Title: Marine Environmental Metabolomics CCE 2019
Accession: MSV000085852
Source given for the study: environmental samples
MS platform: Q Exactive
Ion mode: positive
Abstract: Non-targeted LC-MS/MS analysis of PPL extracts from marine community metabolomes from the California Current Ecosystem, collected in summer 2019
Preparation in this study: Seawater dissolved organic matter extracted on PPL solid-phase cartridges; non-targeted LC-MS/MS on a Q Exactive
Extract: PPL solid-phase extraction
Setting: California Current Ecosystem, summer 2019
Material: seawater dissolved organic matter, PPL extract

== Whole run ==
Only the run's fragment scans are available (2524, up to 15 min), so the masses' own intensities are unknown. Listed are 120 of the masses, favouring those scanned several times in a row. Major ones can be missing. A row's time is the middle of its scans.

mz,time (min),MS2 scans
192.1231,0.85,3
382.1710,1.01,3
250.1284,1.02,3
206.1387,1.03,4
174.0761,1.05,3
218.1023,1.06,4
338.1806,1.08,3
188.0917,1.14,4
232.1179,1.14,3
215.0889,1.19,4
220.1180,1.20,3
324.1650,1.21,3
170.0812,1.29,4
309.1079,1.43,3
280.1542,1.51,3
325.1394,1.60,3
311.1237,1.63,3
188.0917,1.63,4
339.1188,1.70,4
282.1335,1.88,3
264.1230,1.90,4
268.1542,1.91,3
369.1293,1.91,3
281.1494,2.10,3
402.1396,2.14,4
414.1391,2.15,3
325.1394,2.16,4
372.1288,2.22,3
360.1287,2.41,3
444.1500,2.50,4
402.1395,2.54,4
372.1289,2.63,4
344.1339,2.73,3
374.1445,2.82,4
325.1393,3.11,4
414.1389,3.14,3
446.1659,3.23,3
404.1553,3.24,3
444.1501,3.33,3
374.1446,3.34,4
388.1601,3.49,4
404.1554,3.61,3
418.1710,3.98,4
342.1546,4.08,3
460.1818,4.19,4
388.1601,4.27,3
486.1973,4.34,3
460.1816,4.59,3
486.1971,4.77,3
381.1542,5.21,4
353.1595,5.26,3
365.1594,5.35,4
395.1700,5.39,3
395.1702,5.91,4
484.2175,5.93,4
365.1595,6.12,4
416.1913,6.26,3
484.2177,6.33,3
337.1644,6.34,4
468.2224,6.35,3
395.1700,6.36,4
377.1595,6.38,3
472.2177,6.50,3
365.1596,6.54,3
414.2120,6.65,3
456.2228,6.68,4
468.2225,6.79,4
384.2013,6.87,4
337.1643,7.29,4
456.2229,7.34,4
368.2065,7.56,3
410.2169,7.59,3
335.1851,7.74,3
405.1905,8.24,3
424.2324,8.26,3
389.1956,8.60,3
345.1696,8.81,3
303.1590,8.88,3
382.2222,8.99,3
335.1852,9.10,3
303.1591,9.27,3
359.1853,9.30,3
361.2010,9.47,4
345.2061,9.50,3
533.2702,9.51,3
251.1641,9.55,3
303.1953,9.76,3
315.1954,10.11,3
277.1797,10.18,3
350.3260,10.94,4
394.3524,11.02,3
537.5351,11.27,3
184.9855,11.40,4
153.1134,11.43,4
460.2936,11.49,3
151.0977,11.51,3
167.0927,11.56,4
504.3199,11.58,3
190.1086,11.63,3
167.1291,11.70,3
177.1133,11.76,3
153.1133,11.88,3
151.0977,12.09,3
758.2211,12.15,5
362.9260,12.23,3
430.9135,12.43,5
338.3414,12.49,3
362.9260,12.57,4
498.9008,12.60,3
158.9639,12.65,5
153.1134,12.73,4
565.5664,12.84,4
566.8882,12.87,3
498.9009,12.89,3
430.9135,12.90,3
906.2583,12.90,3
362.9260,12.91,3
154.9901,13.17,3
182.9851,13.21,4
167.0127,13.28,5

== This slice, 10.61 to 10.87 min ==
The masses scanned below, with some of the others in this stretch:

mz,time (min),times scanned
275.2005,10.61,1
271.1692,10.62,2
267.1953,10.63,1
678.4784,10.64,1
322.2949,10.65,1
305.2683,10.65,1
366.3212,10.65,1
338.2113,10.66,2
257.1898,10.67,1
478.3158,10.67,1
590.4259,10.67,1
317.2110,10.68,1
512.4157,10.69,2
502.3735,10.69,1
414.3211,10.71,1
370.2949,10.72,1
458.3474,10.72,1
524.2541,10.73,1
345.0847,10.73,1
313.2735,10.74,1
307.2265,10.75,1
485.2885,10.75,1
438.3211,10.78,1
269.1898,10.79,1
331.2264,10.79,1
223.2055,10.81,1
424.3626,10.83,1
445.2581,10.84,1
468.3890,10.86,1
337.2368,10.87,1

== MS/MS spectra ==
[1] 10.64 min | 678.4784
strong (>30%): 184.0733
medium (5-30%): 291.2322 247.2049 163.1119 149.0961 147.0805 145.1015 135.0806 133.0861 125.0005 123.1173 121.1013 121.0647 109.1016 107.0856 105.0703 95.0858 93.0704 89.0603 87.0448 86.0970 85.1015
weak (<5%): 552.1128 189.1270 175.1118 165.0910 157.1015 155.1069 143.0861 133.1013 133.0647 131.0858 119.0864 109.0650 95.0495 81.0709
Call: Fragments with one fitting formula: 163.1119 C11H15O+, 135.0806 C9H11O+, 133.0861 C6H13O3+, 123.1173 C9H15+, 121.1013 C9H13+, 109.1016 C8H13+, 107.0856 C8H11+, 105.0703 C8H9+, 95.0858 C7H11+, 93.0704 C7H9+, 89.0603 C4H9O2+, 87.0448 C4H7O2+, 86.0970 C5H12N+, 85.1015 C6H13+. Commonly read as 133.0861 (polyethylene glycol unit), 89.0603 (polyethylene glycol unit), though other structures fit. Formula: undetermined. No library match.

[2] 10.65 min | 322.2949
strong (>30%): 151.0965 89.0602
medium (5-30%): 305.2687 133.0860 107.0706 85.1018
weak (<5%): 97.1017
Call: Tentatively 2-[2-(2-undecoxyethoxy)ethoxy]ethanol, CCCCCCCCCCCOCCOCCOCCO or a related isomer (C17H36O4, [M+NH4]+). Likely class: Organooxygen compounds.
Peak formulas, by exact mass:
  85.1018: C6H13+
  107.0706: C4H11O3+
  151.0965: C6H15O4+
  305.2687: C17H37O4+ (loss of NH3)

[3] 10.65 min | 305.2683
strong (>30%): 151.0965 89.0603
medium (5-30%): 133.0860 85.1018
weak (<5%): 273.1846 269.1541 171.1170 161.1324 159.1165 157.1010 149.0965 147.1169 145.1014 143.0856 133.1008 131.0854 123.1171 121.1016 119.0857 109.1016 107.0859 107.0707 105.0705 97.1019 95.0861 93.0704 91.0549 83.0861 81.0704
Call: Comes out with scan 2, and together they fit one molecule, C17H36O4, as [M+NH4]+ there and [M+H]+ here. Tentatively 2-[2-(2-undecoxyethoxy)ethoxy]ethanol, CCCCCCCCCCCOCCOCCOCCO or a related isomer (C17H36O4, [M+H]+). Likely class: Organooxygen compounds.
Peak formulas, by exact mass:
  81.0704: C6H9+
  85.1018: C6H13+
  107.0707: C4H11O3+
  107.0859: C8H11+
  121.1016: C9H13+
  151.0965: C6H15O4+

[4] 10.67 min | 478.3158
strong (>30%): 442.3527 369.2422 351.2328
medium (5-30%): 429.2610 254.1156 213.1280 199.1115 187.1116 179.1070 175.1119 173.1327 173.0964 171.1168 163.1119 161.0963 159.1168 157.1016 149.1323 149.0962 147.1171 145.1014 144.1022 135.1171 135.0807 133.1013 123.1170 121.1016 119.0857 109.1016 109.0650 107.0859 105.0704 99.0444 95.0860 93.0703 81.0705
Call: Likely formula C27H40O6 ([M+NH4]+, ion C27H44NO6+).
Peak formulas, by exact mass:
  81.0705: C6H9+
  93.0703: C7H9+
  95.0860: C7H11+
  99.0444: C5H7O2+
  105.0704: C8H9+
  107.0859: C8H11+
  109.0650: C7H9O+
  109.1016: C8H13+
  119.0857: C9H11+
  121.1016: C9H13+
  123.1170: C9H15+
  133.1013: C10H13+
  135.0807: C9H11O+
  135.1171: C10H15+
  147.1171: C11H15+
  149.0962: C10H13O+
  149.1323: C11H17+
  159.1168: C12H15+
  161.0963: C11H13O+
  163.1119: C11H15O+
  171.1168: C13H15+
  173.1327: C13H17+
  175.1119: C12H15O+
  179.1070: C11H15O2+
  187.1116: C13H15O+
  199.1115: C14H15O+
  213.1280: C15H17O+
  254.1156: C13H18O5+•
  351.2328: C24H31O2+
  369.2422: C24H33O3+

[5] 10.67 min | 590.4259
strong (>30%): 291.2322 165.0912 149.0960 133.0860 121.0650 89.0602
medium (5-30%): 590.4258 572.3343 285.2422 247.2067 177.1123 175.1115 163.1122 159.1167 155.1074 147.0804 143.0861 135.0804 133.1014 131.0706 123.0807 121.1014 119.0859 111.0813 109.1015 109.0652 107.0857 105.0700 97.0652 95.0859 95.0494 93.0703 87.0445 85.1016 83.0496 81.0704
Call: Tentatively CCCCCCCCCc1ccc(OCCOCCOCCOCCOCCOCCOCCOCCO)cc1 or a related isomer (C31H56O9, [M+NH4]+).
Peak formulas, by exact mass:
  81.0704: C6H9+
  83.0496: C5H7O+
  85.1016: C6H13+
  87.0445: C4H7O2+
  93.0703: C7H9+
  95.0494: C6H7O+
  95.0859: C7H11+
  97.0652: C6H9O+
  105.0700: C8H9+
  107.0857: C8H11+
  109.0652: C7H9O+
  109.1015: C8H13+
  111.0813: C7H11O+
  119.0859: C9H11+
  121.0650: C8H9O+
  121.1014: C9H13+
  123.0807: C8H11O+
  131.0706: C6H11O3+
  133.1014: C10H13+
  135.0804: C9H11O+
  143.0861: C11H11+
  147.0804: C10H11O+
  149.0960: C10H13O+
  155.1074: C9H15O2+
  159.1167: C12H15+
  163.1122: C11H15O+
  165.0912: C10H13O2+
  175.1115: C12H15O+
  247.2067: C17H27O+
  291.2322: C19H31O2+
  590.4258: precursor
Possible structures for C31H56O9 [M+NH4]+ (probability):
  CCCCCCCCCc1ccc(OCCOCCOCCOCCOCCOCCOCCOCCO)cc1 9%
  CCCCCCC(C)(C)c1ccc(OCCOCCOCCOCCOCCOCCOCCOCCO)cc1 6%
  CCCCCCCCCc1ccccc1OCCOCCOCCOCCOCCOCCOCCOCCO 3%
  other 82%

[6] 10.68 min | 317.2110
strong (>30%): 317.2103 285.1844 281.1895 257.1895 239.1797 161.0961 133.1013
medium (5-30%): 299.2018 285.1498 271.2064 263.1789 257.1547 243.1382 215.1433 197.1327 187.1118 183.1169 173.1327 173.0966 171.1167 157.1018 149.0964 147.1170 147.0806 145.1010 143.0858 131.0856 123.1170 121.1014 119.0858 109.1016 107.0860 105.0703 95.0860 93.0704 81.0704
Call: Composition C20H29O3+; not identified further.
Peak formulas, by exact mass:
  81.0704: C6H9+
  93.0704: C7H9+
  95.0860: C7H11+
  105.0703: C8H9+
  107.0860: C8H11+
  109.1016: C8H13+
  119.0858: C9H11+
  121.1014: C9H13+
  123.1170: C9H15+
  131.0856: C10H11+
  133.1013: C10H13+
  143.0858: C11H11+
  147.0806: C10H11O+
  147.1170: C11H15+
  149.0964: C10H13O+
  161.0961: C11H13O+
  171.1167: C13H15+
  173.1327: C13H17+
  183.1169: C14H15+
  187.1118: C13H15O+
  197.1327: C15H17+
  215.1433: C15H19O+
  239.1797: C18H23+ (loss of C2H6O3)
  243.1382: C16H19O2+ (loss of C4H10O)
  257.1547: C17H21O2+ (loss of C3H8O)
  271.2064: C19H27O+ (loss of CH2O2)
  299.2018: C20H27O2+ (loss of H2O)
  317.2103: precursor

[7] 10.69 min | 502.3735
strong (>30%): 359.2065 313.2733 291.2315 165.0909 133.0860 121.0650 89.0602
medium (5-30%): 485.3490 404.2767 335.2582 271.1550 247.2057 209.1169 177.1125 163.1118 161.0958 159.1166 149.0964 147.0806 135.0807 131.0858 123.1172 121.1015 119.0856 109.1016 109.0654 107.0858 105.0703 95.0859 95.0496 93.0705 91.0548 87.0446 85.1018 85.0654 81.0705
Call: Tentatively CCCCCCCCCc1ccc(OCCOCCOCCOCCOCCOCCO)cc1 or a related isomer (C27H48O7, [M+NH4]+).
Peak formulas, by exact mass:
  81.0705: C6H9+
  85.0654: C5H9O+
  85.1018: C6H13+
  87.0446: C4H7O2+
  91.0548: C7H7+
  93.0705: C7H9+
  95.0496: C6H7O+
  95.0859: C7H11+
  105.0703: C8H9+
  107.0858: C8H11+
  109.0654: C7H9O+
  109.1016: C8H13+
  119.0856: C9H11+
  121.0650: C8H9O+
  121.1015: C9H13+
  123.1172: C9H15+
  131.0858: C10H11+
  135.0807: C9H11O+
  147.0806: C10H11O+
  149.0964: C10H13O+
  159.1166: C12H15+
  161.0958: C11H13O+
  163.1118: C11H15O+
  165.0909: C10H13O2+
  209.1169: C12H17O3+
  247.2057: C17H27O+
  271.1550: C14H23O5+
  359.2065: C18H31O7+
  485.3490: C27H49O7+ (loss of NH3)
Possible structures for C27H48O7 [M+NH4]+ (probability):
  CCCCCCCCCc1ccc(OCCOCCOCCOCCOCCOCCO)cc1 37%
  CCCCCCC(C)(C)c1ccc(OCCOCCOCCOCCOCCOCCO)cc1 7%
  CCCCCCCCCc1ccccc1OCCOCCOCCOCCOCCOCCO 7%
  other 49%

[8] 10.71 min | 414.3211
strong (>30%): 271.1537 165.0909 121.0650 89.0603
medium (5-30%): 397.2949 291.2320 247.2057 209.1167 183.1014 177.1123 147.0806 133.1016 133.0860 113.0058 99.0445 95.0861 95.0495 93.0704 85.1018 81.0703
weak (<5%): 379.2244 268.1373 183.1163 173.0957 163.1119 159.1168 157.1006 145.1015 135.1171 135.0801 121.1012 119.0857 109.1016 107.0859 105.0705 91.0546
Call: Composition C23H44NO5+; not identified further.
Peak formulas, by exact mass:
  81.0703: C6H9+
  85.1018: C6H13+
  91.0546: C7H7+
  93.0704: C7H9+
  95.0495: C6H7O+
  95.0861: C7H11+
  99.0445: C5H7O2+
  105.0705: C8H9+
  109.1016: C8H13+
  119.0857: C9H11+
  121.0650: C8H9O+
  121.1012: C9H13+
  133.1016: C10H13+
  135.1171: C10H15+
  147.0806: C10H11O+
  165.0909: C10H13O2+
  183.1014: C10H15O3+
  397.2949: C23H41O5+ (loss of NH3)

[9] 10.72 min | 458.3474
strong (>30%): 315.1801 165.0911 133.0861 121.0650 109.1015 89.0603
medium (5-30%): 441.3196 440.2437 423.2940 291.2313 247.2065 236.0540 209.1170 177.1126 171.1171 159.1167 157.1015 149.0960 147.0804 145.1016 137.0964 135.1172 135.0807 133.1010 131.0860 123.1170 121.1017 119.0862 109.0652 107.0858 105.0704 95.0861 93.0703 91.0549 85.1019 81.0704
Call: Likely formula C25H44O6 ([M+NH4]+, ion C25H48NO6+).
Peak formulas, by exact mass:
  81.0704: C6H9+
  85.1019: C6H13+
  91.0549: C7H7+
  93.0703: C7H9+
  95.0861: C7H11+
  105.0704: C8H9+
  107.0858: C8H11+
  109.0652: C7H9O+
  109.1015: C8H13+
  119.0862: C9H11+
  121.0650: C8H9O+
  121.1017: C9H13+
  123.1170: C9H15+
  131.0860: C10H11+
  133.1010: C10H13+
  135.0807: C9H11O+
  135.1172: C10H15+
  137.0964: C9H13O+
  147.0804: C10H11O+
  149.0960: C10H13O+
  159.1167: C12H15+
  165.0911: C10H13O2+
  171.1171: C13H15+
  209.1170: C12H17O3+
  247.2065: C17H27O+
  315.1801: C16H27O6+
Possible structures for C25H44O6 [M+NH4]+ (probability):
  CCCCCCC(C)(C)c1ccc(OCCOCCOCCOCCOCCO)cc1 28%
  CCCCCCCCCc1ccc(OCCOCCOCCOCCOCCO)cc1 14%
  other 58%

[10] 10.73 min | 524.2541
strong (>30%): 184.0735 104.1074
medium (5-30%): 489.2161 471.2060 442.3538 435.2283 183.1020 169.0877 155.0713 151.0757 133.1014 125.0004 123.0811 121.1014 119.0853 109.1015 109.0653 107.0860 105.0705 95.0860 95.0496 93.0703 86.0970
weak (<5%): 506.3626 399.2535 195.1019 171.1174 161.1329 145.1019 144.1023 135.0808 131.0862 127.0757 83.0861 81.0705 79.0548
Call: Fragments with one fitting formula: 155.0713 C8H11O3+, 133.1014 C10H13+, 123.0811 C8H11O+, 121.1014 C9H13+, 119.0853 C9H11+, 109.1015 C8H13+, 109.0653 C7H9O+, 107.0860 C8H11+, 105.0705 C8H9+, 104.1074 C5H14NO+, 95.0860 C7H11+, 95.0496 C6H7O+, 93.0703 C7H9+, 86.0970 C5H12N+. Commonly read as 104.1074 (choline), though other structures fit. Formula: undetermined. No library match.

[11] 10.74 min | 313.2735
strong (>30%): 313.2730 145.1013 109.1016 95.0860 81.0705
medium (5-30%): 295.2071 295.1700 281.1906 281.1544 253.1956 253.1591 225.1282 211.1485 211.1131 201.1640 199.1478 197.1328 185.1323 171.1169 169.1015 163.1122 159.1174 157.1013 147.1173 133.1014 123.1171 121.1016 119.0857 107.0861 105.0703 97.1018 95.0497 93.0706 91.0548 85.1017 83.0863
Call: Likely the lipid MG 16:0 (C19H38O4, [M+H-H2O]+).
Peak formulas, by exact mass:
  81.0705: C6H9+
  83.0863: C6H11+
  85.1017: C6H13+
  91.0548: C7H7+
  93.0706: C7H9+
  95.0497: C6H7O+
  95.0860: C7H11+
  97.1018: C7H13+
  105.0703: C8H9+
  107.0861: C8H11+
  109.1016: C8H13+
  119.0857: C9H11+
  121.1016: C9H13+
  123.1171: C9H15+
  133.1014: C10H13+
  147.1173: C11H15+
  159.1174: C12H15+
  163.1122: C11H15O+
  313.2730: precursor

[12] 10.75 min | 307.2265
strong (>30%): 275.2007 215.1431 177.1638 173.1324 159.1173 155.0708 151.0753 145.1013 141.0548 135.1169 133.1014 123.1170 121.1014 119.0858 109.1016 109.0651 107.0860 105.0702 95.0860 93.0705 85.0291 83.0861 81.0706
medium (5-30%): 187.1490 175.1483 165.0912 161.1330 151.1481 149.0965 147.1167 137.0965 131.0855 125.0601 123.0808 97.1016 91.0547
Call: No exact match. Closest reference: 5-hydroxyculmorin, CC1(C)C(O)CCC2(C)C3C(O)CC2(C)C(O)C31 ([M+H-H2O]+ 237.1849), shifted by +70.0419 (+C4H6O). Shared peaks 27, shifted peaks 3. That gives C19H31O3+. The formula is firmer than the structure.
Peak formulas, by exact mass:
  81.0706: C6H9+
  83.0861: C6H11+
  91.0547: C7H7+
  93.0705: C7H9+
  95.0860: C7H11+
  97.1016: C7H13+
  105.0702: C8H9+
  107.0860: C8H11+
  109.0651: C7H9O+
  109.1016: C8H13+
  119.0858: C9H11+
  121.1014: C9H13+
  123.0808: C8H11O+
  123.1170: C9H15+
  131.0855: C10H11+
  133.1014: C10H13+
  135.1169: C10H15+
  137.0965: C9H13O+
  147.1167: C11H15+
  149.0965: C10H13O+
  159.1173: C12H15+
  161.1330: C12H17+
  165.0912: C10H13O2+
  173.1324: C13H17+
  175.1483: C13H19+
  177.1638: C13H21+

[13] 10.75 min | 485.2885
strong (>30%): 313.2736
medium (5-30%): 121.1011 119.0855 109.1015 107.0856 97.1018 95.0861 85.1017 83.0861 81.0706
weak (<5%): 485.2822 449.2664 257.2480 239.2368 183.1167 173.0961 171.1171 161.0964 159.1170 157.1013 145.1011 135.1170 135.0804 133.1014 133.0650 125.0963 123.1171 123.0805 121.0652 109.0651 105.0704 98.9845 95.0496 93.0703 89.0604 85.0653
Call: Likely the lipid LPG 16:0 (C22H45O9P, [M+H]+).
Peak formulas, by exact mass:
  81.0706: C6H9+
  83.0861: C6H11+
  85.0653: C5H9O+
  85.1017: C6H13+
  95.0861: C7H11+
  97.1018: C7H13+
  105.0704: C8H9+
  107.0856: C8H11+
  109.1015: C8H13+
  119.0855: C9H11+
  121.1011: C9H13+
  123.1171: C9H15+
  125.0963: C8H13O+
  133.1014: C10H13+
  257.2480: C16H33O2+
  313.2736: C19H37O3+

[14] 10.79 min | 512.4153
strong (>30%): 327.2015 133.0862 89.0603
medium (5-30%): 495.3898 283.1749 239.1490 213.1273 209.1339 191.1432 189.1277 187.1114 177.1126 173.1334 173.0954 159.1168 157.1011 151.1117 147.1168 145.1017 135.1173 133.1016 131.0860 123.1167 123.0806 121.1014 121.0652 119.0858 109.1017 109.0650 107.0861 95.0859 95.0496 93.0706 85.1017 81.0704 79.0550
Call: Tentative composition C26H58NO8+.
Peak formulas, by exact mass:
  79.0550: C6H7+
  81.0704: C6H9+
  85.1017: C6H13+
  89.0603: C4H9O2+
  93.0706: C7H9+
  95.0496: C6H7O+
  95.0859: C7H11+
  107.0861: C8H11+
  109.0650: C7H9O+
  109.1017: C8H13+
  119.0858: C9H11+
  121.0652: C8H9O+
  121.1014: C9H13+
  123.0806: C8H11O+
  123.1167: C9H15+
  131.0860: C10H11+
  133.0862: C6H13O3+
  133.1016: C10H13+
  135.1173: C10H15+
  147.1168: C11H15+
  151.1117: C10H15O+
  159.1168: C12H15+
  173.1334: C13H17+
  177.1126: C8H17O4+
  187.1114: C13H15O+
  189.1277: C13H17O+
  191.1432: C13H19O+
  209.1339: C16H17+
  213.1273: C15H17O+
  239.1490: C10H23O6+
  283.1749: C12H27O7+
  327.2015: C14H31O8+
  495.3898: C26H55O8+ (loss of NH3)
Possible structures for C26H54O8 [M+NH4]+ (probability):
  Dodecylheptaglycol, CCCCCCCCCCCCOCCOCCOCCOCCOCCOCCOCCO 38%
  other 62%

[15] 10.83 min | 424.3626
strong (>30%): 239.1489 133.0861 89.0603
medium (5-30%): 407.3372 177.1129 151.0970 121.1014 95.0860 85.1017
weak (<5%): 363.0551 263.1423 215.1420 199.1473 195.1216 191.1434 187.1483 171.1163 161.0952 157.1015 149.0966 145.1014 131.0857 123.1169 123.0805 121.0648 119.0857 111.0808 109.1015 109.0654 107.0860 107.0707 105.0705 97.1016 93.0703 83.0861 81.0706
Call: [M+NH4]+ of C22H46O6; probably Laureth-5, CCCCCCCCCCCCOCCOCCOCCOCCOCCO or a near isomer. Likely class: Organooxygen compounds.
Peak formulas, by exact mass:
  81.0706: C6H9+
  85.1017: C6H13+
  95.0860: C7H11+
  109.1015: C8H13+
  121.1014: C9H13+
  151.0970: C6H15O4+
  239.1489: C10H23O6+
  407.3372: C22H47O6+ (loss of NH3)

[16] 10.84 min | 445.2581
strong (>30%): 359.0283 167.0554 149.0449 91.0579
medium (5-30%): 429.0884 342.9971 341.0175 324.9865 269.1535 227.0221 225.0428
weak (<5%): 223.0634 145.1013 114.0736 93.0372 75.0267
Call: Reads as siloxane background ion.

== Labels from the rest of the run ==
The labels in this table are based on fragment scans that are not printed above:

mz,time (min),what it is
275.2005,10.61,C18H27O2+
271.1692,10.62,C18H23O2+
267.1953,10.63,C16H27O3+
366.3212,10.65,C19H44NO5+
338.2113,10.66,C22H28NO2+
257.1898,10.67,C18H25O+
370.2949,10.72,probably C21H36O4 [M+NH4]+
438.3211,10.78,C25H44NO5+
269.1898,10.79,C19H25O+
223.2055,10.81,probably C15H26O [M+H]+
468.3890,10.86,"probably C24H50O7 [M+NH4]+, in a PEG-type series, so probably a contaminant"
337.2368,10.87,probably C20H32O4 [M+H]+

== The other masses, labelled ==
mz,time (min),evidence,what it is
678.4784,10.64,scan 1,no label
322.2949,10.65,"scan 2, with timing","probably [M+NH4]+ of the molecule that gives 305.2683 (tentatively 2-[2-(2-undecoxyethoxy)ethoxy]ethanol or an isomer), usually a lab contaminant"
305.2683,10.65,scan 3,"tentatively 2-[2-(2-undecoxyethoxy)ethoxy]ethanol or an isomer, C17H36O4 [M+H]+, usually a lab contaminant"
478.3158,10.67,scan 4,probably C27H40O6 [M+NH4]+
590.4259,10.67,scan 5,"tentatively CCCCCCCCCc1ccc(OCCOCCOCCOCCOCCOCCOCCOCCO)cc1 or an isomer, C31H56O9 [M+NH4]+, usually a lab contaminant"
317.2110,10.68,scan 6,C20H29O3+
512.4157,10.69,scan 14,"tentatively C26H58NO8+, in a PEG-type series, so probably a contaminant"
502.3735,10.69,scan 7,"tentatively CCCCCCCCCc1ccc(OCCOCCOCCOCCOCCOCCO)cc1 or an isomer, C27H48O7 [M+NH4]+, usually a lab contaminant"
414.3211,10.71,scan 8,C23H44NO5+
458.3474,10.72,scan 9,probably C25H44O6 [M+NH4]+
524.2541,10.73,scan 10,no label
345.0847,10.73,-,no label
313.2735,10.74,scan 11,"likely MG 16:0, C19H38O4 [M+H-H2O]+"
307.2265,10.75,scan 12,C19H31O3+
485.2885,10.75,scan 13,"likely LPG 16:0, C22H45O9P [M+H]+"
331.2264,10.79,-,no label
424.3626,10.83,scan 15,"likely Laureth-5 or an isomer, C22H46O6 [M+NH4]+, usually a lab contaminant"
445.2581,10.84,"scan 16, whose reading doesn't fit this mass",no label

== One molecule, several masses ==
- At 10.65 min, 2 masses probably come from one molecule, tentatively 2-[2-(2-undecoxyethoxy)ethoxy]ethanol or an isomer (C17H36O4), usually a lab contaminant: 305.2683 [M+H]+ and 322.2949 [M+NH4]+.